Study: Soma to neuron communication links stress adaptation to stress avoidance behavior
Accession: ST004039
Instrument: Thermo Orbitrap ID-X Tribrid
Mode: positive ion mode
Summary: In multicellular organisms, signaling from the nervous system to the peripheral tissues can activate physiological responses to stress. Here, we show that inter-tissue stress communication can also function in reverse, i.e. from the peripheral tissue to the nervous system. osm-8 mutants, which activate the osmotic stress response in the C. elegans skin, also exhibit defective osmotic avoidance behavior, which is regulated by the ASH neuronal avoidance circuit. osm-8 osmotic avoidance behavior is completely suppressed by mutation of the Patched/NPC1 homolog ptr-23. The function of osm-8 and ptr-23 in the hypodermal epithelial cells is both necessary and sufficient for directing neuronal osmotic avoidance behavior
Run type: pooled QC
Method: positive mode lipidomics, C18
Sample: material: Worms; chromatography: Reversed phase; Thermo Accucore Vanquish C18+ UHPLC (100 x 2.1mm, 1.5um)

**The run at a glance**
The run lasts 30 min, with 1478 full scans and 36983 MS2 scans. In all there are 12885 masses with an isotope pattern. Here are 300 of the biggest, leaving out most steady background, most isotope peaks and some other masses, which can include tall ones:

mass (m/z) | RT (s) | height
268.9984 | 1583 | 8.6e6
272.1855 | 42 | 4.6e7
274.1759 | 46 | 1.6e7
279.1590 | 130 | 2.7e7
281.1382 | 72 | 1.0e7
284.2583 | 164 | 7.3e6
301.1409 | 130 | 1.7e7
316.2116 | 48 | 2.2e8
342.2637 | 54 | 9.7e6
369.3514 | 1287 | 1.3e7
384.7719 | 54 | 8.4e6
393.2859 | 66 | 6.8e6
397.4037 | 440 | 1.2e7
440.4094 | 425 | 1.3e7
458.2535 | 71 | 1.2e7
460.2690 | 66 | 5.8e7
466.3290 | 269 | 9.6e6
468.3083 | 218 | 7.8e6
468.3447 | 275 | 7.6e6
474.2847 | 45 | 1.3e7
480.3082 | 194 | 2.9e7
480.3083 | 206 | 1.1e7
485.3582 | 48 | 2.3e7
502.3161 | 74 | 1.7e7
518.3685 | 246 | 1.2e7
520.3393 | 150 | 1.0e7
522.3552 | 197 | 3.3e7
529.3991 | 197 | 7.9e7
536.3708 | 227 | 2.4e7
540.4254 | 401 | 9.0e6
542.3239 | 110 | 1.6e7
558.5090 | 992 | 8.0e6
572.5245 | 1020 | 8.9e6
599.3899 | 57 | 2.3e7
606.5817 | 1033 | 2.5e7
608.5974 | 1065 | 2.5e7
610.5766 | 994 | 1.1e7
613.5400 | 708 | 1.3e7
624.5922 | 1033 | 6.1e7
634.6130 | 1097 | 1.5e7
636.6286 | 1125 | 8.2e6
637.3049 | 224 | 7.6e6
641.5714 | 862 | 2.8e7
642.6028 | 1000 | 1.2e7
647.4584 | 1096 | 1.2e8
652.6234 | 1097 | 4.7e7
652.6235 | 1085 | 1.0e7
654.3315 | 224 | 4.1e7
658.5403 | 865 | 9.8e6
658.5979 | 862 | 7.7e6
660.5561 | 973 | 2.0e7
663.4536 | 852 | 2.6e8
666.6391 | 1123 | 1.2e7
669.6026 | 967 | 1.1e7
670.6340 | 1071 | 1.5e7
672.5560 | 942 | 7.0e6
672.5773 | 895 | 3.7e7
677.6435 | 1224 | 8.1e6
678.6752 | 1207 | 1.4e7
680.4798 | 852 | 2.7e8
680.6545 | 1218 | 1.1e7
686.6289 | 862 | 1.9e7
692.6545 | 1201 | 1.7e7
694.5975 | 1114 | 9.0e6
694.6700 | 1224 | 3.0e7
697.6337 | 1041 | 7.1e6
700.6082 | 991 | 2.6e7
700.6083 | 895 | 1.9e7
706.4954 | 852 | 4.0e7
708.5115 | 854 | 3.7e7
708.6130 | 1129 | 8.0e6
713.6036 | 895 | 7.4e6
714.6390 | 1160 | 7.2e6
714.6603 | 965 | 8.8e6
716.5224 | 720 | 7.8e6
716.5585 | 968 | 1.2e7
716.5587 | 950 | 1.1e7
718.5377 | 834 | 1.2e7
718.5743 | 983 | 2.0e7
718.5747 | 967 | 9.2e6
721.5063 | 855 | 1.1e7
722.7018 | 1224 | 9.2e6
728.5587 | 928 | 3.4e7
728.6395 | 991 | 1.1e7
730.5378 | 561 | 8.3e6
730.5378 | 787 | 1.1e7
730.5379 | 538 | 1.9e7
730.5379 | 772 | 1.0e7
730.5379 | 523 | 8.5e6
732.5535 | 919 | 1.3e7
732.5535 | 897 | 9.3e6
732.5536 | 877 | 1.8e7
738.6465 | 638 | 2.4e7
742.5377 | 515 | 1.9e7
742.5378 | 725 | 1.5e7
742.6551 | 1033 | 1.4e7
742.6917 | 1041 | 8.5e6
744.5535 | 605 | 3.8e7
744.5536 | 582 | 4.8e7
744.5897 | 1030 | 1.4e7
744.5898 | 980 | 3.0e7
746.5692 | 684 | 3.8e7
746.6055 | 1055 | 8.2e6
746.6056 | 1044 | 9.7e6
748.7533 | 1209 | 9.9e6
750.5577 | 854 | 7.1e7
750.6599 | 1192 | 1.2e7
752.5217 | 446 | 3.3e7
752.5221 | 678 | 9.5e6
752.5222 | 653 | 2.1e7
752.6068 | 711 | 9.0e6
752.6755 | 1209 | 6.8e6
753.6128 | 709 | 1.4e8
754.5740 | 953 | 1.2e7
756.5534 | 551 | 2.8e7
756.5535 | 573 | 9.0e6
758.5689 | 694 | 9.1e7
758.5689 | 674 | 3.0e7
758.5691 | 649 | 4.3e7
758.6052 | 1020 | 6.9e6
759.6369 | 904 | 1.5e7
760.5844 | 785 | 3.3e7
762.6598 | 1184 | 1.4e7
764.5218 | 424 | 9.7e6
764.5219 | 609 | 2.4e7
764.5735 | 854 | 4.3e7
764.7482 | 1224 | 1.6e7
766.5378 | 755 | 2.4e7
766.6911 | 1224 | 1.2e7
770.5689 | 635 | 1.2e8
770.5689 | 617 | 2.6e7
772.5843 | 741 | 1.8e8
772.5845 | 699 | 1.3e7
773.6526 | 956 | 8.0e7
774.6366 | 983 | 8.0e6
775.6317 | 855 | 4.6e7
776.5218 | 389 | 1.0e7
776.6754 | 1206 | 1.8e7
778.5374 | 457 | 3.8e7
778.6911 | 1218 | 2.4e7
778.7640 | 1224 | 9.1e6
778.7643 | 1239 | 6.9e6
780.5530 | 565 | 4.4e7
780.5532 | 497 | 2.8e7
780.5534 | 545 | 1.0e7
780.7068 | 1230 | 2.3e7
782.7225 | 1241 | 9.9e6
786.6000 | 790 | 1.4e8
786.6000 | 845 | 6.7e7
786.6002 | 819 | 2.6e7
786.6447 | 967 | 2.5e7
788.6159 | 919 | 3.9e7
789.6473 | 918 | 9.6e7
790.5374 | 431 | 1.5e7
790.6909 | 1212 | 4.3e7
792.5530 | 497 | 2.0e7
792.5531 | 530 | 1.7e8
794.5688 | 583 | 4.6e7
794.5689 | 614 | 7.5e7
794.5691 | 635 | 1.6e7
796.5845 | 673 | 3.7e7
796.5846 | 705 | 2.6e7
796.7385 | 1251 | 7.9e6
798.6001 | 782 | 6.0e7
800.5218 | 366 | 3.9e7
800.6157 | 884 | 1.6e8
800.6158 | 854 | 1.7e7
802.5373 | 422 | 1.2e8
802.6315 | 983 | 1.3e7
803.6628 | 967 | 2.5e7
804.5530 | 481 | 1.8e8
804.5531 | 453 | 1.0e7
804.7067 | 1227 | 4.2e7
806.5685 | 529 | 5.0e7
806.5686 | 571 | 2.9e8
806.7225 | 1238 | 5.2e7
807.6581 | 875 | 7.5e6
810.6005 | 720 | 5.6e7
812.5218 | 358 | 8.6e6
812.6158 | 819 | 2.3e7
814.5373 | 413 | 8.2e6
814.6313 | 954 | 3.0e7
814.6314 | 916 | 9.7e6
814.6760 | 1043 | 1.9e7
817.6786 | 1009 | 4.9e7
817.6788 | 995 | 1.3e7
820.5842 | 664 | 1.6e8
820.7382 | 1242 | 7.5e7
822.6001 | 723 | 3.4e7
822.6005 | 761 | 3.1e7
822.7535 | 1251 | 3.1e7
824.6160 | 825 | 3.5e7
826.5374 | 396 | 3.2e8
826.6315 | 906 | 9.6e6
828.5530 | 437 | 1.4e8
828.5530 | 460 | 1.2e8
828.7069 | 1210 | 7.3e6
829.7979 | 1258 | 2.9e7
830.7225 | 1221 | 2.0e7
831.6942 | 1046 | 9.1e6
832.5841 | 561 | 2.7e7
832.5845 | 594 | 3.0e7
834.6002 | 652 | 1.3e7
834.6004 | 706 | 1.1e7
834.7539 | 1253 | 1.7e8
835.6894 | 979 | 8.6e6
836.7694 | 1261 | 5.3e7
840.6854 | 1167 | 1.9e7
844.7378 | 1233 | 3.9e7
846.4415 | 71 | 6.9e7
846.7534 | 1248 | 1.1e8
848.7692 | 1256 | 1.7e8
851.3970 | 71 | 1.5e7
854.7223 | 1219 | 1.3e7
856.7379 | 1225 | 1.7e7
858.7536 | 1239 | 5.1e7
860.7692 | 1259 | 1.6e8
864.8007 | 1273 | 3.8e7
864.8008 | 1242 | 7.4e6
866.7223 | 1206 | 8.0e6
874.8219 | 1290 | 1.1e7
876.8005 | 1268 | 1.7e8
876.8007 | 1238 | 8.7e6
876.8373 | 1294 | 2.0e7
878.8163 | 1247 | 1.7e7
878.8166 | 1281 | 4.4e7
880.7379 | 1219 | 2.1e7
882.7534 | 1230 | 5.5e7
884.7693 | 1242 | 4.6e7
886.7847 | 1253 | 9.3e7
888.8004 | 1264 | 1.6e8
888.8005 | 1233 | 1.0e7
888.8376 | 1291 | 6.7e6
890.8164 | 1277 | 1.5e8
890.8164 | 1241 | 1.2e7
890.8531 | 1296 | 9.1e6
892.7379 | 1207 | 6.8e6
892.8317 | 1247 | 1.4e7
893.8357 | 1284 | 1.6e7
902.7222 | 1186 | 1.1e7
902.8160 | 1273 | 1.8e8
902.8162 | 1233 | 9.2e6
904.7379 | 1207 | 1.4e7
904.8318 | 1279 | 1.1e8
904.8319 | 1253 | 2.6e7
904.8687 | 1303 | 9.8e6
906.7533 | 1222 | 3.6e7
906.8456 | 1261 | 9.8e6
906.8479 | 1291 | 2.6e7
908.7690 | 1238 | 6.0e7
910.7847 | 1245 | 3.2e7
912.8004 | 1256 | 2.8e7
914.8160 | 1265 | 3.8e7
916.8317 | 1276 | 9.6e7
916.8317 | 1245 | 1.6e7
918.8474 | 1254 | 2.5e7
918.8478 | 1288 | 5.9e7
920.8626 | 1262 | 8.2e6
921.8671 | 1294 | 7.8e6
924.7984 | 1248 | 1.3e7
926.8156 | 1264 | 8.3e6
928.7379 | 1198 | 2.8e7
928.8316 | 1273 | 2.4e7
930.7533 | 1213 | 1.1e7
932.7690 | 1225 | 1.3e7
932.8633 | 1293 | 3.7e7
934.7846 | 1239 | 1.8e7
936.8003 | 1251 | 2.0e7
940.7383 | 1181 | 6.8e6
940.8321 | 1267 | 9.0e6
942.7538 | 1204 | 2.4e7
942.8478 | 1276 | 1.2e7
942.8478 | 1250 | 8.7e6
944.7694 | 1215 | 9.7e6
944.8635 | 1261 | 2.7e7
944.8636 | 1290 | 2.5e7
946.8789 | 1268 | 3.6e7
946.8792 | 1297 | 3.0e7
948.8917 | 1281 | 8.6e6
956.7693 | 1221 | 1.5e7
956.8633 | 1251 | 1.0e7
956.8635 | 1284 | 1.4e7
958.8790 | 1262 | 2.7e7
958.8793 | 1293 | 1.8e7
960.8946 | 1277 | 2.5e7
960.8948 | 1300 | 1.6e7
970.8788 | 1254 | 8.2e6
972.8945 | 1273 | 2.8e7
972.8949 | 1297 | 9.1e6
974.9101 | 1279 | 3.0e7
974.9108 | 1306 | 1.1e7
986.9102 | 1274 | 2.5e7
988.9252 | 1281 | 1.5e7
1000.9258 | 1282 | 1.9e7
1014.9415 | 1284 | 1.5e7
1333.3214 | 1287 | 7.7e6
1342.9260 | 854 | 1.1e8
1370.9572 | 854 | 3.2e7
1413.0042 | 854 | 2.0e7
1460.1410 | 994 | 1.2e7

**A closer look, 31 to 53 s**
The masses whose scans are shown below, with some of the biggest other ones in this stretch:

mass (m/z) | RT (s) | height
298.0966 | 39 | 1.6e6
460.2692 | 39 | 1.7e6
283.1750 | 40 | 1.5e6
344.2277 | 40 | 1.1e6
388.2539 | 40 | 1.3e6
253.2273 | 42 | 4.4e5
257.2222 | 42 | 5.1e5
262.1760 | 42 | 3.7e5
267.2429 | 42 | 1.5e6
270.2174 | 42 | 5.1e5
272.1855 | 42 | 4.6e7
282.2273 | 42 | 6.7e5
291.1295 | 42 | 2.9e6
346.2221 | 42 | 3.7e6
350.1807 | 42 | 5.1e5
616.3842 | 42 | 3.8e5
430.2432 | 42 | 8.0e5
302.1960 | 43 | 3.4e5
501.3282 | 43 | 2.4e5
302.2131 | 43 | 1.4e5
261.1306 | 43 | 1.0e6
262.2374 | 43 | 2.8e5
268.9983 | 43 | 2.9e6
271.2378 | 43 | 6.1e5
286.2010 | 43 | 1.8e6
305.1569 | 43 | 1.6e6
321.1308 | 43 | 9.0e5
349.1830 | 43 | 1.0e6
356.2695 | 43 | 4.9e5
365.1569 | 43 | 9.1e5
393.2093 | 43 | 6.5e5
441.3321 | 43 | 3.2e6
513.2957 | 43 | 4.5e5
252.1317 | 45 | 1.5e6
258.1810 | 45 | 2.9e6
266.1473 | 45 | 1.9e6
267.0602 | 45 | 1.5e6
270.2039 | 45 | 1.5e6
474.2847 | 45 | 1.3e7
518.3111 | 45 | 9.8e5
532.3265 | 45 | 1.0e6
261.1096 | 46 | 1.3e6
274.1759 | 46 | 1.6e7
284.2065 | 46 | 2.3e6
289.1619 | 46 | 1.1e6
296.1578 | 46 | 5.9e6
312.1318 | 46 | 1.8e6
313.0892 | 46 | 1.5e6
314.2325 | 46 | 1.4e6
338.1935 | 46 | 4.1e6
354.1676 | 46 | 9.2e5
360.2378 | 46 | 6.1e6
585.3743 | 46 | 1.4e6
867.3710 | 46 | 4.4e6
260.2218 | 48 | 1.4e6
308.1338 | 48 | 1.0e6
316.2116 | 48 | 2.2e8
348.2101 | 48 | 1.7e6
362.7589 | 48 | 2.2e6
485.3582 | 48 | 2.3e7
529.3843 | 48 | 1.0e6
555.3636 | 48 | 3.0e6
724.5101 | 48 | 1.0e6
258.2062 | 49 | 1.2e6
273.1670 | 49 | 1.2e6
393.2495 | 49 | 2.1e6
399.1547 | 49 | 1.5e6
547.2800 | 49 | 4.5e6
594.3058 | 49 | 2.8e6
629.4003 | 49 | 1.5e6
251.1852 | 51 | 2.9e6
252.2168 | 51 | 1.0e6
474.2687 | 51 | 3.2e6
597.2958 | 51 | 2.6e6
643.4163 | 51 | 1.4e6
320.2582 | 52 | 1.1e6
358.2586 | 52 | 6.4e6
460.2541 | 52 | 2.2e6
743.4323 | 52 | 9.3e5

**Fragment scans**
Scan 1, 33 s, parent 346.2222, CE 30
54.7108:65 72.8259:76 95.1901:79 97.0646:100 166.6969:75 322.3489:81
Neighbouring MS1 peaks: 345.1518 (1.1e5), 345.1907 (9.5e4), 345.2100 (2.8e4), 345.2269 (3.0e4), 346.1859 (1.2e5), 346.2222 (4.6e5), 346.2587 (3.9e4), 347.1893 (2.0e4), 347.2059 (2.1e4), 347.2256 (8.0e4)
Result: Ion formula probably C17H32NO6+. A better scan would help confirm this. Some main peaks are unassigned, so the spectrum may be mixed.

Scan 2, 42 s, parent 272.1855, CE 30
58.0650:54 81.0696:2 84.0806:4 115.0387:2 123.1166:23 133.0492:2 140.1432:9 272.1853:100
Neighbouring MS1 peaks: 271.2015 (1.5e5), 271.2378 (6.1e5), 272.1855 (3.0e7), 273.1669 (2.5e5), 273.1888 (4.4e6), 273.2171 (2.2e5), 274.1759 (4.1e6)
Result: Composition C14H26NO4+; not identified further. Class: Fatty Acyls.
Annotated peaks:
  m/z 58.0650 C3H8N+
  m/z 84.0806 C5H10N+
  m/z 115.0387 C5H7O3+
  m/z 123.1166 C9H15+
  m/z 133.0492 C5H9O4+
  m/z 140.1432 C9H18N+
  m/z 272.1853 C14H26NO4+ precursor

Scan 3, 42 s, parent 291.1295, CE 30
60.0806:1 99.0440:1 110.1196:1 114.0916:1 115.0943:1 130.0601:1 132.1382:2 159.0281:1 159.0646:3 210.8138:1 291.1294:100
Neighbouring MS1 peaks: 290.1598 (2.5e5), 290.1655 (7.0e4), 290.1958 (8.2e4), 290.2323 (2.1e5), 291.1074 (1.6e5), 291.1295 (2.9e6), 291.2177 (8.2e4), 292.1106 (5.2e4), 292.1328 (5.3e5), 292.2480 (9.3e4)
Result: Candidate ion formulas, none certain: C10H19N4O6+ 0.66. If right, neutral C10H18N4O6, [M+H]+. Under C10H19N4O6+: peaks explained: 159.0646 C7H11O4+, 159.0281 C6H7O5+, 132.1382 C7H18NO+, 130.0601 C4H8N3O2+, 114.0916 C6H12NO+, 99.0440 C5H7O2+, 60.0806 C3H10N+.

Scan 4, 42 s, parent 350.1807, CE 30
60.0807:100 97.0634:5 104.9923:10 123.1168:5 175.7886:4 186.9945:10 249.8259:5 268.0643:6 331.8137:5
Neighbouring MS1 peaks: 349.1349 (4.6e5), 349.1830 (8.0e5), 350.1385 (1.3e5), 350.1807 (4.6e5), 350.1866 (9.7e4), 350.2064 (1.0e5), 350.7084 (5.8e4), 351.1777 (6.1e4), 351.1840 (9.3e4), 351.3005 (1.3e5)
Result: Fragments with one fitting formula: 123.1168 C9H15+, 60.0807 C3H10N+.

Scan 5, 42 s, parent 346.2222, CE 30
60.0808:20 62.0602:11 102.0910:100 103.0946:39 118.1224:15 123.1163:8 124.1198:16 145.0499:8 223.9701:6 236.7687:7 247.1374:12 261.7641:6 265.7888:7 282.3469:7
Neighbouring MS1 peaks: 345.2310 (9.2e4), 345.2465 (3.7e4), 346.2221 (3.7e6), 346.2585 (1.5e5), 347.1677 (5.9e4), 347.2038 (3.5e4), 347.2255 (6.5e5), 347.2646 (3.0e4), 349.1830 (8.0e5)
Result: Ion formula probably C17H32NO6+.
Annotated peaks:
  m/z 60.0808 C3H10N+
  m/z 62.0602 C2H8NO+
  m/z 102.0910 C5H12NO+
  m/z 118.1224 C6H16NO+
  m/z 123.1163 C9H15+
  m/z 145.0499 C6H9O4+

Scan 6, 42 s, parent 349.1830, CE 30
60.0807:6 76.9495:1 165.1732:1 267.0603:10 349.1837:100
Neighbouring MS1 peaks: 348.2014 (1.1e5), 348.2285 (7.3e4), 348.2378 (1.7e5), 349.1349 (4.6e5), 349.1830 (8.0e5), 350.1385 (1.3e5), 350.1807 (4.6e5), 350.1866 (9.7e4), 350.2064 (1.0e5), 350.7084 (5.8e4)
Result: Composition C14H30NaO8+; not identified further. Another ion of the same compound would help confirm this.

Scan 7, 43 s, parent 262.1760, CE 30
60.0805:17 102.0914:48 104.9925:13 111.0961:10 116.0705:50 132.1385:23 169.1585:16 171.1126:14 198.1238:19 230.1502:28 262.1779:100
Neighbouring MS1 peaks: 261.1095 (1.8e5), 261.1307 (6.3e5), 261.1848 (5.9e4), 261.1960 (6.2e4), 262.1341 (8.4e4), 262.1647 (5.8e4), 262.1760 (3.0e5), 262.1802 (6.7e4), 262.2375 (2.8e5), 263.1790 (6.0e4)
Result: Neutral losses: CH4O to 230.1502. Fragments with one fitting formula: 171.1126 C8H15N2O2+, 169.1585 C11H21O+, 116.0705 C5H10NO2+, 102.0914 C5H12NO+, 60.0805 C3H10N+. The spectrum may be mixed.

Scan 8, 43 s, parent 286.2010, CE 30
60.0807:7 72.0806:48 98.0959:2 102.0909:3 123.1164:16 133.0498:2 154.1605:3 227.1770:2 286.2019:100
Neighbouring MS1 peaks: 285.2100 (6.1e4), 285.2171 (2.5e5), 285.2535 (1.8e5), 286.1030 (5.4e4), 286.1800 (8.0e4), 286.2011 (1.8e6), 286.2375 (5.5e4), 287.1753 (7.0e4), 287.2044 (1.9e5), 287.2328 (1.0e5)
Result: Composition C15H28NO4+; not identified further. Class: Fatty Acyls.
Annotated peaks:
  m/z 60.0807 C3H10N+
  m/z 72.0806 C4H10N+
  m/z 98.0959 C6H12N+
  m/z 102.0909 C5H12NO+
  m/z 123.1164 C9H15+
  m/z 133.0498 C5H9O4+
  m/z 286.2019 C15H28NO4+ precursor

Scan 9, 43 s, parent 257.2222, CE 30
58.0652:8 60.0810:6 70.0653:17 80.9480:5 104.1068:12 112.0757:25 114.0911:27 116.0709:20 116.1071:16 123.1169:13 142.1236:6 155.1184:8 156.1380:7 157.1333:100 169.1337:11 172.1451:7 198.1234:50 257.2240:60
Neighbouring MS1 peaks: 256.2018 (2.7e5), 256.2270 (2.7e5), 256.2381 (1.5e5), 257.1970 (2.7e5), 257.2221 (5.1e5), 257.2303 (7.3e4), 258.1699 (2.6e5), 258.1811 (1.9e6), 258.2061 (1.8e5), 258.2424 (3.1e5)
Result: Fragments with one fitting formula: 169.1337 C9H17N2O+, 157.1333 C8H17N2O+, 156.1380 C9H18NO+, 123.1169 C9H15+, 116.1071 C6H14NO+, 114.0911 C6H12NO+, 112.0757 C6H10NO+, 104.1068 C5H14NO+, 70.0653 C4H8N+, 60.0810 C3H10N+, 58.0652 C3H8N+. Often a marker: 70.0653 (proline immonium); isomers are possible. The spectrum may be mixed.

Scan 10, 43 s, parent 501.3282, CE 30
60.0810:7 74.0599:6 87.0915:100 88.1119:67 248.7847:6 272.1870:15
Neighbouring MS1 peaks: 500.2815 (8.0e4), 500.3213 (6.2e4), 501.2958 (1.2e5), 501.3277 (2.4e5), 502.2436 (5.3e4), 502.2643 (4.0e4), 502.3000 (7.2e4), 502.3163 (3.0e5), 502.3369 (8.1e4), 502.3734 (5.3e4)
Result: Fragments with one fitting formula: 88.1119 C5H14N+, 87.0915 C4H11N2+, 74.0599 C3H8NO+, 60.0810 C3H10N+. Candidate ion formulas, none certain: C24H45N4O7+ 0.17.

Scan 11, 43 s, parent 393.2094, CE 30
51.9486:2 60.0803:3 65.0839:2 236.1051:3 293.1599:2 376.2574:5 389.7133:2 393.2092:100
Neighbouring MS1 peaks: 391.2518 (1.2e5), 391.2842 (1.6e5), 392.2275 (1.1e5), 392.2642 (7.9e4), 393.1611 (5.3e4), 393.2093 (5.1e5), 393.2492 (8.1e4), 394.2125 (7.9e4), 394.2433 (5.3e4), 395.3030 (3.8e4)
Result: Composition C16H34NaO9+; not identified further. Another ion of the same compound would help confirm this.

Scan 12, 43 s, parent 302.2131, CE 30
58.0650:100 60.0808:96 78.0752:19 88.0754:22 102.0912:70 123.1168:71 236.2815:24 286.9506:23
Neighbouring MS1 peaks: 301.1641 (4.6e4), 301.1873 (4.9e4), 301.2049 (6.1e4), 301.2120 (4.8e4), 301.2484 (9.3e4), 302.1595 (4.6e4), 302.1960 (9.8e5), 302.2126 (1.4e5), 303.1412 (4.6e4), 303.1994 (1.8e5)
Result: Fragments with one fitting formula: 123.1168 C9H15+, 102.0912 C5H12NO+, 88.0754 C4H10NO+, 60.0808 C3H10N+, 58.0650 C3H8N+. The spectrum may be mixed.

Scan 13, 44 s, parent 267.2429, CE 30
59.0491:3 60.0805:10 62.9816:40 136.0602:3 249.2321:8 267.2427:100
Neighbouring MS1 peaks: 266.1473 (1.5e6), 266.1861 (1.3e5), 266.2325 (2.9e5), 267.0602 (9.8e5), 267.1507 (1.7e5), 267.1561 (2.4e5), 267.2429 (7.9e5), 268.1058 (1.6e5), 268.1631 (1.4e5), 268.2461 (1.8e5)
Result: Fragments with one fitting formula: 60.0805 C3H10N+, 59.0491 C3H7O+. The spectrum may be mixed.

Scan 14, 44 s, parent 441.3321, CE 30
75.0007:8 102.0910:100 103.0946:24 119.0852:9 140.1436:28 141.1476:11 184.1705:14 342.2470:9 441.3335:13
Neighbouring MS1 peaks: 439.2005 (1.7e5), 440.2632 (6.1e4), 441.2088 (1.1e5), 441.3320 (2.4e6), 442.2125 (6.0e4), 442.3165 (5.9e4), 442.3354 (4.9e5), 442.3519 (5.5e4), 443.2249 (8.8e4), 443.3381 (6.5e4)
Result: Ion C24H45N2O5+, likely [M+H]+ of C24H44N2O5; structure open. A better scan would help confirm this.
Ranked candidates for C24H44N2O5 [M+H]+:
  13% CC1(C)CC(OC(=O)CCC(=O)OC2CC(C)(C)N(CCO)C(C)(C)C2)CC(C)(C)N1 (in silico)
  87% not listed
Annotated peaks:
  m/z 102.0910 C5H12NO+
  m/z 119.0852 C9H11+
  m/z 140.1436 C9H18N+
  m/z 441.3335 C24H45N2O5+ precursor

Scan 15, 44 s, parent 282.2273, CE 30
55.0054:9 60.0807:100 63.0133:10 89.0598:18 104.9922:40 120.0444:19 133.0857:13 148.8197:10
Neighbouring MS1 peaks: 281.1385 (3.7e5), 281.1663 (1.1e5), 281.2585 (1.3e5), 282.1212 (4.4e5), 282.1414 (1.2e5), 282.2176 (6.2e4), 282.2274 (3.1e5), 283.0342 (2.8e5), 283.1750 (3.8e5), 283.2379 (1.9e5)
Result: Fragments with one fitting formula: 60.0807 C3H10N+. The spectrum may be mixed.

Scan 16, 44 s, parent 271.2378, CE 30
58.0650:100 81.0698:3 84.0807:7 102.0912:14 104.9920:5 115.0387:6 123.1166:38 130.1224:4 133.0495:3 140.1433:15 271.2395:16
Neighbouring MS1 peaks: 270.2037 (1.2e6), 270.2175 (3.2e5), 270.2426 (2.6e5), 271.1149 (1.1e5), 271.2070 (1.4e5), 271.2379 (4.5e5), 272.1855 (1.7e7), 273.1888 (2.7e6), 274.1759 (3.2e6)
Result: Ion C15H31N2O2+, likely [M+H]+ of C15H30N2O2; structure open. The spectrum may be mixed.
Annotated peaks:
  m/z 58.0650 C3H8N+
  m/z 84.0807 C5H10N+
  m/z 102.0912 C5H12NO+
  m/z 123.1166 C9H15+
  m/z 140.1433 C9H18N+
  m/z 271.2395 C15H31N2O2+ precursor

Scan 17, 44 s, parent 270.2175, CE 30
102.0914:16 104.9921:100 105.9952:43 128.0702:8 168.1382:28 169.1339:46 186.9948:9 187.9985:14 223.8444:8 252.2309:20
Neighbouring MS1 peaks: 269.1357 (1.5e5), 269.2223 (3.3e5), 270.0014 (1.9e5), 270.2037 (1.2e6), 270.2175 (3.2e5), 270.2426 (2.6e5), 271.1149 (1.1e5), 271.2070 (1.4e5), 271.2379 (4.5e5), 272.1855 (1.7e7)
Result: Fragments with one fitting formula: 168.1382 C10H18NO+, 128.0702 C6H10NO2+, 102.0914 C5H12NO+. The spectrum may be mixed.

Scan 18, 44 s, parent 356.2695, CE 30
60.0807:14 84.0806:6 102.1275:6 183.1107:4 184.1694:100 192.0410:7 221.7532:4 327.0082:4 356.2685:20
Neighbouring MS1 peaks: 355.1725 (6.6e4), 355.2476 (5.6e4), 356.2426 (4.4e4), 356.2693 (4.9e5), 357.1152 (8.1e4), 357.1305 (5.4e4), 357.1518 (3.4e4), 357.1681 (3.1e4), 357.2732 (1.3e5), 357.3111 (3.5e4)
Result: Candidate ion formulas, none certain: C22H34N3O+ 0.80. If right, neutral C22H33N3O, [M+H]+. Under C22H34N3O+: fragments: 184.1694 C11H22NO+, 102.1275 C6H16N+, 84.0806 C5H10N+, 60.0807 C3H10N+.

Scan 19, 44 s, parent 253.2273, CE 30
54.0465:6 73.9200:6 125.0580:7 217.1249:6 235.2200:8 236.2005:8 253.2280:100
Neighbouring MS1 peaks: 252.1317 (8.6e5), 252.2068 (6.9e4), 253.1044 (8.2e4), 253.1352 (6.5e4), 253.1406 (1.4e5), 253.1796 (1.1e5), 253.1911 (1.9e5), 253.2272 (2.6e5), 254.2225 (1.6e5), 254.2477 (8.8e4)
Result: Composition C15H29N2O+; not identified further. A better scan would help confirm this. The spectrum may be mixed.

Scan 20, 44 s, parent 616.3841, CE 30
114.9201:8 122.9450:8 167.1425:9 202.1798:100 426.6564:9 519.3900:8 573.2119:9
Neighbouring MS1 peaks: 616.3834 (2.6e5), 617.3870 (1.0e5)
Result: Candidate ion formulas, none certain: C35H54NO8+ 0.53. Under C35H54NO8+: fragments: 202.1798 C11H24NO2+, 167.1425 C11H19O+.

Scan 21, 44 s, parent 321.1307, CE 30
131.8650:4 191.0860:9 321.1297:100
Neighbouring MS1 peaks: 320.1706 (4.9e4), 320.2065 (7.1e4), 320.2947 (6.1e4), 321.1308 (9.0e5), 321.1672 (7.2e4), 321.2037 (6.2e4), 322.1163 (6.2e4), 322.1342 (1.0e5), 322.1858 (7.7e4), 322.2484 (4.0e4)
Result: Composition C12H26KO7+; not identified further. Another ion of the same compound would help confirm this.

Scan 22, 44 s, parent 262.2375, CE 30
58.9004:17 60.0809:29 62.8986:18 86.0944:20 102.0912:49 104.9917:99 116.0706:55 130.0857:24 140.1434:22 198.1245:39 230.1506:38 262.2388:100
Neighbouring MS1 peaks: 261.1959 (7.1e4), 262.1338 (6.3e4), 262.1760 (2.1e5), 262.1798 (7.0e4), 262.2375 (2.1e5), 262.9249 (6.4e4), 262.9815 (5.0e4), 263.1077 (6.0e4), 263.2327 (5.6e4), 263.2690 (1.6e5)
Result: Fragments with one fitting formula: 102.0912 C5H12NO+, 60.0809 C3H10N+. The spectrum may be mixed.

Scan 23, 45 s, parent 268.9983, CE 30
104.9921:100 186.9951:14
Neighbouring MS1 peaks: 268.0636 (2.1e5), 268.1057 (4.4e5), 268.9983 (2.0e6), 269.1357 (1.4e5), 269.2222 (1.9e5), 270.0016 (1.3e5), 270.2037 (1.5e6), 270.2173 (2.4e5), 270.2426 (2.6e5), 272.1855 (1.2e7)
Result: Probably not a sample metabolite as such: salt cluster ion, C6H9O6Na4+. A better scan would help confirm this.

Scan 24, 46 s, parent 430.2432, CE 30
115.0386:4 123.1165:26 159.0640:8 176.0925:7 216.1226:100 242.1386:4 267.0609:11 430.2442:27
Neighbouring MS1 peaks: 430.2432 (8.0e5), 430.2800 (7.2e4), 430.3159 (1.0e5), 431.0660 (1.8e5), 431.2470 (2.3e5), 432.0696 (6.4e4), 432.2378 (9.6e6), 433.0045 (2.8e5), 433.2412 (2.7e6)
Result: [M+H]+ of C21H35NO8, probably COC(=O)CCC(=O)OCCN1C(C)(C)CC(OC(=O)CCC(=O)OC)CC1(C)C. Class: Carboxylic acids and derivatives.
Ranked candidates for C21H35NO8 [M+H]+:
  76% COC(=O)CCC(=O)OCCN1C(C)(C)CC(OC(=O)CCC(=O)OC)CC1(C)C
  24% not listed
Annotated peaks:
  m/z 123.1165 C9H15+
  m/z 159.0640 C7H11O4+ (piece *CCOC(=O)CCC(=O)OC)
  m/z 216.1226 C10H18NO4+
  m/z 430.2442 C21H36NO8+ precursor

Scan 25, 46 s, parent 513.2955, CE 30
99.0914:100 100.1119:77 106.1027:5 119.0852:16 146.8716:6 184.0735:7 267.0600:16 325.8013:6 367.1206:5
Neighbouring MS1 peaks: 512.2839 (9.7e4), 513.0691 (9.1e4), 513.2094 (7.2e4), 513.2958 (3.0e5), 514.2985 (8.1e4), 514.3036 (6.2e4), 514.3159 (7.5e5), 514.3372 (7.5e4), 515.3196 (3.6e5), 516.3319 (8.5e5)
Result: Best formula C28H35F3N6 as [M+H]+; not identified further.
Annotated peaks:
  m/z 99.0914 C5H11N2+
  m/z 100.1119 C6H14N+
  m/z 106.1027 C5H13FN+
  m/z 119.0852 C9H11+

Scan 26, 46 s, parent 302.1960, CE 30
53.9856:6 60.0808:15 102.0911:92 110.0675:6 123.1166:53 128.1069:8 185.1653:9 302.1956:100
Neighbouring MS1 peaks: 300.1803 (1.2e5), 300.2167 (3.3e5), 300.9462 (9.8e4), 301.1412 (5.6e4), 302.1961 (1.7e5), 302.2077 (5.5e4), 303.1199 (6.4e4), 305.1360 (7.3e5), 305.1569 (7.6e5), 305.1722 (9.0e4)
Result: Tentatively CC1(C)CC(OC(=O)CCC(=O)O)CC(C)(C)N1CCO (C15H27NO5, [M+H]+).
Ranked candidates for C15H27NO5 [M+H]+:
  62% CC1(C)CC(OC(=O)CCC(=O)O)CC(C)(C)N1CCO
  5% CC1(C)CC(O)CC(C)(C)N1CCOC(=O)CCC(=O)O
  4% CCON1C(C)(C)CC(OC(=O)CCC(=O)O)CC1(C)C
  3% CC(O)N1C(C)(C)CC(OC(=O)CCC(=O)O)CC1(C)C
  26% not listed
Annotated peaks:
  m/z 60.0808 C3H10N+
  m/z 102.0911 C5H12NO+
  m/z 123.1166 C9H15+
  m/z 128.1069 C7H14NO+
  m/z 302.1956 C15H28NO5+ precursor

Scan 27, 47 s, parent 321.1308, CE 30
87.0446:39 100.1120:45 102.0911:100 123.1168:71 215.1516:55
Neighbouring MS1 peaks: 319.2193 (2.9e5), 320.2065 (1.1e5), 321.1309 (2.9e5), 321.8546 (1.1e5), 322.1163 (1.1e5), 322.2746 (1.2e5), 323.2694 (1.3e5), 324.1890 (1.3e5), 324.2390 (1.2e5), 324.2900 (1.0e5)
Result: Ion formula probably C15H22NaO6+. Another ion of the same compound would help confirm this. Some main peaks are unassigned, so the spectrum may be mixed.

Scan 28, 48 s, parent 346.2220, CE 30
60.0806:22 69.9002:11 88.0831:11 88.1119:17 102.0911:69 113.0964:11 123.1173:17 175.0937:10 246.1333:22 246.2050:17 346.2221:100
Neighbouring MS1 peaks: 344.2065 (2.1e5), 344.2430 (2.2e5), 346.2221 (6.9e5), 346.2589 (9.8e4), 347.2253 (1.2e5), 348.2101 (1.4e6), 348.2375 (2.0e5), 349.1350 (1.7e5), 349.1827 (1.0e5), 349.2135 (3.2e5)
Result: Ion formula probably C17H32NO6+.
Annotated peaks:
  m/z 60.0806 C3H10N+
  m/z 88.1119 C5H14N+
  m/z 102.0911 C5H12NO+
  m/z 113.0964 C7H13O+
  m/z 123.1173 C9H15+
  m/z 246.1333 C11H20NO5+
  m/z 246.2050 C13H28NO3+
  m/z 346.2221 C17H32NO6+ precursor

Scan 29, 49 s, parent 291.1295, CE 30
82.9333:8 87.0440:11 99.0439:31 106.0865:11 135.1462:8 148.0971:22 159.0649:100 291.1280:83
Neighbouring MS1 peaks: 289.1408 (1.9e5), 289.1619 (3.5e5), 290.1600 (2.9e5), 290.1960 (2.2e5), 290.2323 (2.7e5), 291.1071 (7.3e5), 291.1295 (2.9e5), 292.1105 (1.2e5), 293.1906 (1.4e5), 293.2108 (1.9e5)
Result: Fragments with one fitting formula: 159.0649 C7H11O4+, 106.0865 C4H12NO2+, 99.0439 C5H7O2+, 87.0440 C4H7O2+. Candidate ion formulas, none certain: C10H19N4O6+ 0.26. The spectrum may be mixed.

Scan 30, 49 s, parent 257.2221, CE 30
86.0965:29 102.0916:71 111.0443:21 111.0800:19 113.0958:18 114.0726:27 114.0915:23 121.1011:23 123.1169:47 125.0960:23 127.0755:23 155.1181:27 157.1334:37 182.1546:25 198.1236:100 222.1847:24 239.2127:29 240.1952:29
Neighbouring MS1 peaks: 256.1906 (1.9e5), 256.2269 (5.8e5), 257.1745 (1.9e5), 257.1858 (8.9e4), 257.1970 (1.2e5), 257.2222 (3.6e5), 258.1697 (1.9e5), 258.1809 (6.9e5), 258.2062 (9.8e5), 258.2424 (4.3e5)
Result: Fragments with one fitting formula: 157.1334 C8H17N2O+, 127.0755 C7H11O2+, 125.0960 C8H13O+, 123.1169 C9H15+, 121.1011 C9H13+, 114.0915 C6H12NO+, 113.0958 C7H13O+, 111.0800 C7H11O+, 102.0916 C5H12NO+, 86.0965 C5H12N+. Often a marker: 86.0965 (leucine or isoleucine immonium); isomers are possible. The spectrum may be mixed.

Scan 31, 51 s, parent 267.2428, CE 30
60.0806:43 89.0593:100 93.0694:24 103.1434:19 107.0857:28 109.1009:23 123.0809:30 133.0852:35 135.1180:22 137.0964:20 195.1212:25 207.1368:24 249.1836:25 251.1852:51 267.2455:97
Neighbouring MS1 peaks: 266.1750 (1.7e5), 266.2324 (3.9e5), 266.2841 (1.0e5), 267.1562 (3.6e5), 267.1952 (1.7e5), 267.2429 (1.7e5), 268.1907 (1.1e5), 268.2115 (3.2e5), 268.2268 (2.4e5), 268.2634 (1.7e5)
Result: Fragments with one fitting formula: 109.1009 C8H13+, 107.0857 C8H11+, 93.0694 C7H9+, 60.0806 C3H10N+. The spectrum may be mixed.

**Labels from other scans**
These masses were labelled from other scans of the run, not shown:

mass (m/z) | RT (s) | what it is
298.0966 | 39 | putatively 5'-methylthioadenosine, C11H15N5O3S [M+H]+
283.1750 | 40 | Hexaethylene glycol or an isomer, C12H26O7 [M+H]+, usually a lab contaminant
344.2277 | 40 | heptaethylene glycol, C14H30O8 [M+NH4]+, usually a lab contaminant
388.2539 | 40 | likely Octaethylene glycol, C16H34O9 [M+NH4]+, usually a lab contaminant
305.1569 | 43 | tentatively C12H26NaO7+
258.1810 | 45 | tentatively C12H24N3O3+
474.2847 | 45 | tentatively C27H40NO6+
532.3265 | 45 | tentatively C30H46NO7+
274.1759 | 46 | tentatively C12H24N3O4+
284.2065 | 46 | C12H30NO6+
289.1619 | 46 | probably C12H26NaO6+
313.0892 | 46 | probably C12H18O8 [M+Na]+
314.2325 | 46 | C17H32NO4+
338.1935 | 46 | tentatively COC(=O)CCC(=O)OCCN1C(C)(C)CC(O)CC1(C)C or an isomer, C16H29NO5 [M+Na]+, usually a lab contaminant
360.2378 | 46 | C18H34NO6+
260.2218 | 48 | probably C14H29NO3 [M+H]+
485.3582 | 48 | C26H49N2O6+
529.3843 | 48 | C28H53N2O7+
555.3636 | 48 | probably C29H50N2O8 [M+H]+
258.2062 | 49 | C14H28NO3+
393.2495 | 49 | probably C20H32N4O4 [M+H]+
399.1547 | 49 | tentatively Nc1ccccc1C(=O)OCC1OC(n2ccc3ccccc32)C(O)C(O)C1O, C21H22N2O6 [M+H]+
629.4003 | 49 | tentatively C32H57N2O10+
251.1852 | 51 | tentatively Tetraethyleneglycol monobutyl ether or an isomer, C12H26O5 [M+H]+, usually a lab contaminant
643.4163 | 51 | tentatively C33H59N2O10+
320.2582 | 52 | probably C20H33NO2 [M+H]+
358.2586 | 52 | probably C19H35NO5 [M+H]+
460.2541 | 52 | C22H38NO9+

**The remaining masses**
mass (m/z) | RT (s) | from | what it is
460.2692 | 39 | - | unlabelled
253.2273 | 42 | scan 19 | probably C15H29N2O+ (the spectrum may be mixed)
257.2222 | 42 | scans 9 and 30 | unlabelled
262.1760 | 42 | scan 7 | unlabelled
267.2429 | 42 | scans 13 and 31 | unlabelled
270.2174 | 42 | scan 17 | unlabelled
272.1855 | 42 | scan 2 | C14H26NO4+
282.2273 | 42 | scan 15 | unlabelled
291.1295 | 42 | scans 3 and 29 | unlabelled
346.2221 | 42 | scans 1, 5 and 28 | tentatively C17H32NO6+ (the spectrum may be mixed)
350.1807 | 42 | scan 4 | unlabelled
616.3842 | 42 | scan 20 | unlabelled
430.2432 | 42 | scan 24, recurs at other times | likely COC(=O)CCC(=O)OCCN1C(C)(C)CC(OC(=O)CCC(=O)OC)CC1(C)C, C21H35NO8 [M+H]+, usually a lab contaminant (perhaps background, or a peak's tail)
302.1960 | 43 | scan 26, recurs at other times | tentatively CC1(C)CC(OC(=O)CCC(=O)O)CC(C)(C)N1CCO, C15H27NO5 [M+H]+, usually a lab contaminant (perhaps background, or a peak's tail)
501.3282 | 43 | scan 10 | unlabelled
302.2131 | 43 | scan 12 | unlabelled
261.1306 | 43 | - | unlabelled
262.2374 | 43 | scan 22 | unlabelled
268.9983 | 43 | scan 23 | probably a salt cluster ion
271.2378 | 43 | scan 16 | probably C15H30N2O2 [M+H]+ (the spectrum may be mixed)
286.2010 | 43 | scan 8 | C15H28NO4+
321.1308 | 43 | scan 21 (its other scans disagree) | probably C12H26KO7+
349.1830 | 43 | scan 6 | probably C14H30NaO8+
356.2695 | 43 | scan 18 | unlabelled
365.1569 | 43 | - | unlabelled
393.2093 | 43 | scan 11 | probably C16H34NaO9+
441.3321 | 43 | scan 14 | probably C24H44N2O5 [M+H]+
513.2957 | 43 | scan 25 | probably C28H35F3N6 [M+H]+
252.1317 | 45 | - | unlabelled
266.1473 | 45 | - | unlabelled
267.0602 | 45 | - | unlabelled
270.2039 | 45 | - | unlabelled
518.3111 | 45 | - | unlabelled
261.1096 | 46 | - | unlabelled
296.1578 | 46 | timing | probably [M+Na]+ of the molecule that gives 274.1759 (tentatively C12H23N3O4)
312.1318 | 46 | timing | probably [M+K]+ of the molecule that gives 274.1759 (tentatively C12H23N3O4)
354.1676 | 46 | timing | probably [M+K]+ of the molecule that gives 338.1935 (tentatively COC(=O)CCC(=O)OCCN1C(C)(C)CC(O)CC1(C)C or an isomer), usually a lab contaminant
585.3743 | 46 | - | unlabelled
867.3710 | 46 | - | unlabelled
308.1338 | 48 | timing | probably [M+NH4]+ of the molecule that gives 313.0892 (C12H18O8)
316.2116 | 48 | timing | probably [M+H]+ of the molecule that gives 338.1935 (tentatively COC(=O)CCC(=O)OCCN1C(C)(C)CC(O)CC1(C)C or an isomer), usually a lab contaminant
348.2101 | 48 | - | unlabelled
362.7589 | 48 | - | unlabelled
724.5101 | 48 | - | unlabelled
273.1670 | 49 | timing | probably [M+Na]+ of the molecule that gives 251.1852 (tentatively Tetraethyleneglycol monobutyl ether or an isomer), usually a lab contaminant
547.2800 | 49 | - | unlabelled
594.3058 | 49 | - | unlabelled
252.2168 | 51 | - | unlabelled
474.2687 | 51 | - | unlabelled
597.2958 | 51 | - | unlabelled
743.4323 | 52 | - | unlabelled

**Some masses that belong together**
- At 46 s, 3 masses probably come from one molecule, tentatively COC(=O)CCC(=O)OCCN1C(C)(C)CC(O)CC1(C)C or an isomer (C16H29NO5), usually a lab contaminant: 338.1935 [M+Na]+, 316.2116 [M+H]+ and 354.1676 [M+K]+.
- At 46 s, 2 masses probably come from one molecule, C12H18O8: 313.0892 [M+Na]+ and 308.1338 [M+NH4]+.
- At 46 s, 3 masses probably come from one molecule, C12H23N3O4: 274.1759 [M+H]+, 296.1578 [M+Na]+ and 312.1318 [M+K]+.
- At 51 s, 2 masses probably come from one molecule, tentatively Tetraethyleneglycol monobutyl ether or an isomer (C12H26O5), usually a lab contaminant: 251.1852 [M+H]+ and 273.1670 [M+Na]+.